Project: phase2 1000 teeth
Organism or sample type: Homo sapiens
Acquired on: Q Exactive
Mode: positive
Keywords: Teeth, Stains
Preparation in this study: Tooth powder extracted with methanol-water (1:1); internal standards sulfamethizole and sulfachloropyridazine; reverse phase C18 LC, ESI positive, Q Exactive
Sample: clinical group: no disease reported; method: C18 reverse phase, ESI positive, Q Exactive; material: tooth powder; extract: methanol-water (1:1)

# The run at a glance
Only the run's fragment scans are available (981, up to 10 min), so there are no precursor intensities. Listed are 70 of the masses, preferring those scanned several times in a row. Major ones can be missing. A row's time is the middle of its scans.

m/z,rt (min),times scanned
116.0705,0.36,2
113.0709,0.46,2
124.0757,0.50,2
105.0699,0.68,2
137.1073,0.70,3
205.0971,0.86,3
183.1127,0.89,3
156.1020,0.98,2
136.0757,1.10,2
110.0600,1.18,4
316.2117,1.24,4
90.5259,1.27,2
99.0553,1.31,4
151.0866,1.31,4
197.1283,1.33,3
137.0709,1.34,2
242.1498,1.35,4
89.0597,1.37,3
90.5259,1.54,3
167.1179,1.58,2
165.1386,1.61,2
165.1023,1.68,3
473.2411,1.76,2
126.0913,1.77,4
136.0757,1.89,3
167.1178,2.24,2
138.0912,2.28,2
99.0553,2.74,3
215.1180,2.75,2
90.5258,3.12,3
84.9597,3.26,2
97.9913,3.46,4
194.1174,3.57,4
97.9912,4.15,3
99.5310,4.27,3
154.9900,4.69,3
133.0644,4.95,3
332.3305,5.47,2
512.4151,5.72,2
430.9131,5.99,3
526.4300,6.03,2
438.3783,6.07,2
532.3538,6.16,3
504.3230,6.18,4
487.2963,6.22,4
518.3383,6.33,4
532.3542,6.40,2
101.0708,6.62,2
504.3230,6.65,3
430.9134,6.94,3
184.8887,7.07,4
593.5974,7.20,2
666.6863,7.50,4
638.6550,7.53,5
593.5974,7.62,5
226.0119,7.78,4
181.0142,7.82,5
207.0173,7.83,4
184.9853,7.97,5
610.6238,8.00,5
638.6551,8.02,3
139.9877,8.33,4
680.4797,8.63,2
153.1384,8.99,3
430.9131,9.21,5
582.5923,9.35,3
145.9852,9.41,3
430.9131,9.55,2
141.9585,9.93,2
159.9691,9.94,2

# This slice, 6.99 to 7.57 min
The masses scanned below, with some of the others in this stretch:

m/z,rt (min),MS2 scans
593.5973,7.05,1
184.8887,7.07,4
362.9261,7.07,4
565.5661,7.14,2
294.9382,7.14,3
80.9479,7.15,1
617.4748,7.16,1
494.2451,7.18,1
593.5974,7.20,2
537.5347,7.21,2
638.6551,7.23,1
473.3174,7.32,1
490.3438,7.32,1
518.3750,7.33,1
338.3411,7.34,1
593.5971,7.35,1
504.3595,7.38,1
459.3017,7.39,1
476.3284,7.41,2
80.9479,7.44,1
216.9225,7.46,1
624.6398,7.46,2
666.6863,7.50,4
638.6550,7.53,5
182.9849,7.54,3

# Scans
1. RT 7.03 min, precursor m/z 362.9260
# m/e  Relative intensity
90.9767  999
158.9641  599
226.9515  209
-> Reads as salt cluster ion.

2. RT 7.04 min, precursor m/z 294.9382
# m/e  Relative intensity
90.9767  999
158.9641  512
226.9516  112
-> Reads as salt cluster ion.

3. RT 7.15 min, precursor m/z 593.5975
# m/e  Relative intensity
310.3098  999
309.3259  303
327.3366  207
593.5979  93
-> Likely CCCCCCCCCCCCCCCCCC(=O)NCCNC(=O)CCCCCCCCCCCCCCCCC or a close isomer (C38H76N2O2, [M+H]+). Class: Fatty Acyls.
Peak formulas, by exact mass:
- 309.3259 C20H41N2+
- 310.3098 C20H40NO+
- 327.3366 C20H43N2O+
- 593.5979 precursor

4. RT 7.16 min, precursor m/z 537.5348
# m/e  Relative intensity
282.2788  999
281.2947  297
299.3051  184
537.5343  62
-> Likely N-[2-(hexadecanoylamino)ethyl]hexadecanamide, CCCCCCCCCCCCCCCC(=O)NCCNC(=O)CCCCCCCCCCCCCCC or a close isomer (C34H68N2O2, [M+H]+).
Peak formulas, by exact mass:
- 281.2947 C18H37N2+
- 282.2788 C18H36NO+
- 299.3051 C18H39N2O+
- 537.5343 precursor

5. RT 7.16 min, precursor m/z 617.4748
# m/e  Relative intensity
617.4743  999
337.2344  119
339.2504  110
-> Ion formula probably C36H66NaO6+.
Peak formulas, by exact mass:
- 337.2344 C18H34NaO4+
- 339.2504 C18H36NaO4+
- 617.4743 precursor

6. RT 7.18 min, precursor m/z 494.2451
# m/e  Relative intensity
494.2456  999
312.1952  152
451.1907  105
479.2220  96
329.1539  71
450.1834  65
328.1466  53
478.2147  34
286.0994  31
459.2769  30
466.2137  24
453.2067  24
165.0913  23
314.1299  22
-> Neutral losses: C2H4 to 466.2137. Ranked ion formulas (unconfirmed): C30H37ClNO3+, score 0.10.

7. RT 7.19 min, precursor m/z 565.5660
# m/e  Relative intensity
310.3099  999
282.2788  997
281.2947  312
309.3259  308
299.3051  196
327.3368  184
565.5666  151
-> Likely N-[2-(hexadecanoylamino)ethyl]octadecanamide, CCCCCCCCCCCCCCCCCC(=O)NCCNC(=O)CCCCCCCCCCCCCCC or a close isomer (C36H72N2O2, [M+H]+).
Peak formulas, by exact mass:
- 281.2947 C18H37N2+
- 282.2788 C18H36NO+
- 299.3051 C18H39N2O+
- 309.3259 C20H41N2+
- 310.3099 C20H40NO+
- 327.3368 C20H43N2O+
- 565.5666 precursor

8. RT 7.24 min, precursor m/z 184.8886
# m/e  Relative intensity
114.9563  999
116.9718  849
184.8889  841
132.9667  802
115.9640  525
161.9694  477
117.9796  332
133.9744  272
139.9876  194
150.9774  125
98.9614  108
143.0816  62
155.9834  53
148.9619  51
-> Reads as inorganic or metal-containing ion.

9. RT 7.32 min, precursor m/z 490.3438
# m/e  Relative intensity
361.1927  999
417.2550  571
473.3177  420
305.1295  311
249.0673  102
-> Ion formula probably C29H49NO3P+.
Peak formulas, by exact mass:
- 249.0673 C13H14O3P+
- 305.1295 C17H22O3P+
- 361.1927 C21H30O3P+
- 417.2550 C25H38O3P+ (loss of C4H11N)
- 473.3177 C29H46O3P+ (loss of NH3)

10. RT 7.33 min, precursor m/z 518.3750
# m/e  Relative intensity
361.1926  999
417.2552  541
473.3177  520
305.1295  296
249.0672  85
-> Neutral losses: C2H7N to 473.3177. Ranked ion formulas (unconfirmed): C31H53NO3P+, score 0.24.

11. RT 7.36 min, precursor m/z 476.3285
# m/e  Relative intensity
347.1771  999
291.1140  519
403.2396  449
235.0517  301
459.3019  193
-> [M+NH4]+ of C28H43O3P; best candidate, uncertain: bis(2,4-ditert-butylphenyl) hydrogen phosphite, CC(C)(C)c1ccc(OP(O)Oc2ccc(C(C)(C)C)cc2C(C)(C)C)c(C(C)(C)C)c1.
Ranked candidates for C28H43O3P [M+NH4]+:
- bis(2,4-ditert-butylphenyl) hydrogen phosphite, CC(C)(C)c1ccc(OP(O)Oc2ccc(C(C)(C)C)cc2C(C)(C)C)c(C(C)(C)C)c1 57%
- something else 43%
Peak formulas, by exact mass:
- 235.0517 C12H12O3P+
- 291.1140 C16H20O3P+
- 347.1771 C20H28O3P+
- 403.2396 C24H36O3P+ (loss of C4H11N)
- 459.3019 C28H44O3P+ (loss of NH3)

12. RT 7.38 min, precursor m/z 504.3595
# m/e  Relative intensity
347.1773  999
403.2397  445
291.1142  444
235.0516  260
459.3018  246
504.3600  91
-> [M+NH4]+ of C30H47O3P; best candidate, uncertain: bis(2,4-ditert-butylphenyl) ethyl phosphite, CCOP(Oc1ccc(C(C)(C)C)cc1C(C)(C)C)Oc1ccc(C(C)(C)C)cc1C(C)(C)C.
Ranked candidates for C30H47O3P [M+NH4]+:
- bis(2,4-ditert-butylphenyl) ethyl phosphite, CCOP(Oc1ccc(C(C)(C)C)cc1C(C)(C)C)Oc1ccc(C(C)(C)C)cc1C(C)(C)C 63%
- something else 37%
Peak formulas, by exact mass:
- 235.0516 C12H12O3P+
- 291.1142 C16H20O3P+
- 347.1773 C20H28O3P+
- 403.2397 C24H36O3P+
- 459.3018 C28H44O3P+ (loss of C2H7N)
- 504.3600 precursor

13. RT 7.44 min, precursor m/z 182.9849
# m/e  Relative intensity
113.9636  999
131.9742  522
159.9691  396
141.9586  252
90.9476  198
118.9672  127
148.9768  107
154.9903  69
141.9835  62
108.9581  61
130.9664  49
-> Reads as inorganic or metal-containing ion.

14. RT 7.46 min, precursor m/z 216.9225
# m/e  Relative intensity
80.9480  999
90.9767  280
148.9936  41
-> Reads as salt cluster ion (C2H2O4ClNa4+).

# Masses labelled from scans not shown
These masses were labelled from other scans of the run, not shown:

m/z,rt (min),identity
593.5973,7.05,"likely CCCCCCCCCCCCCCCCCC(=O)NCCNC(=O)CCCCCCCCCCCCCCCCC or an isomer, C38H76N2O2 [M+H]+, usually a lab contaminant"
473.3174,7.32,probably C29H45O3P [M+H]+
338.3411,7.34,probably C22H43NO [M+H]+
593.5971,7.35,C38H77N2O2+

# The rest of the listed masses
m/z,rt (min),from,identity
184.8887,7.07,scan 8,probably an inorganic or metal-containing ion
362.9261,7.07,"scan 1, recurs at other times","probably a salt cluster ion (perhaps background, or a peak's tail)"
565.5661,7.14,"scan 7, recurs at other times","likely N-[2-(hexadecanoylamino)ethyl]octadecanamide or an isomer, C36H72N2O2 [M+H]+, usually a lab contaminant (perhaps background, or a peak's tail)"
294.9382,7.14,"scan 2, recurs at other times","probably a salt cluster ion (perhaps background, or a peak's tail)"
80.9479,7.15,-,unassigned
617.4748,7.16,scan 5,tentatively C36H66NaO6+
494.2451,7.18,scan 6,unassigned
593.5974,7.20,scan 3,"likely CCCCCCCCCCCCCCCCCC(=O)NCCNC(=O)CCCCCCCCCCCCCCCCC or an isomer, C38H76N2O2 [M+H]+, usually a lab contaminant"
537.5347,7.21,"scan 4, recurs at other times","likely N-[2-(hexadecanoylamino)ethyl]hexadecanamide or an isomer, C34H68N2O2 [M+H]+, usually a lab contaminant (perhaps background, or a peak's tail)"
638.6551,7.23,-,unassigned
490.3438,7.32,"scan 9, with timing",probably [M+NH4]+ of the molecule that gives 473.3174 (C29H45O3P)
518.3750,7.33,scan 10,unassigned
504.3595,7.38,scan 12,"tentatively bis(2,4-ditert-butylphenyl) ethyl phosphite, C30H47O3P [M+NH4]+, usually a lab contaminant"
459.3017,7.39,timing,"probably [M+H]+ of the molecule that gives 476.3284 (C28H43O3P), usually a lab contaminant"
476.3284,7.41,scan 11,"tentatively bis(2,4-ditert-butylphenyl) hydrogen phosphite, C28H43O3P [M+NH4]+, usually a lab contaminant"
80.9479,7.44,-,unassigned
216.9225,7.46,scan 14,probably a salt cluster ion
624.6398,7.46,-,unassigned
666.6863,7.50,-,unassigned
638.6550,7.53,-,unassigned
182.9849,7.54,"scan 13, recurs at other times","probably an inorganic or metal-containing ion (perhaps background, or a peak's tail)"

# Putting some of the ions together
- At 7.32 min, 2 masses probably come from one molecule, C29H45O3P: 473.3174 [M+H]+ and 490.3438 [M+NH4]+.
- At 7.41 min, 2 masses probably come from one molecule, tentatively bis(2,4-ditert-butylphenyl) hydrogen phosphite (C28H43O3P), usually a lab contaminant: 476.3284 [M+NH4]+ and 459.3017 [M+H]+.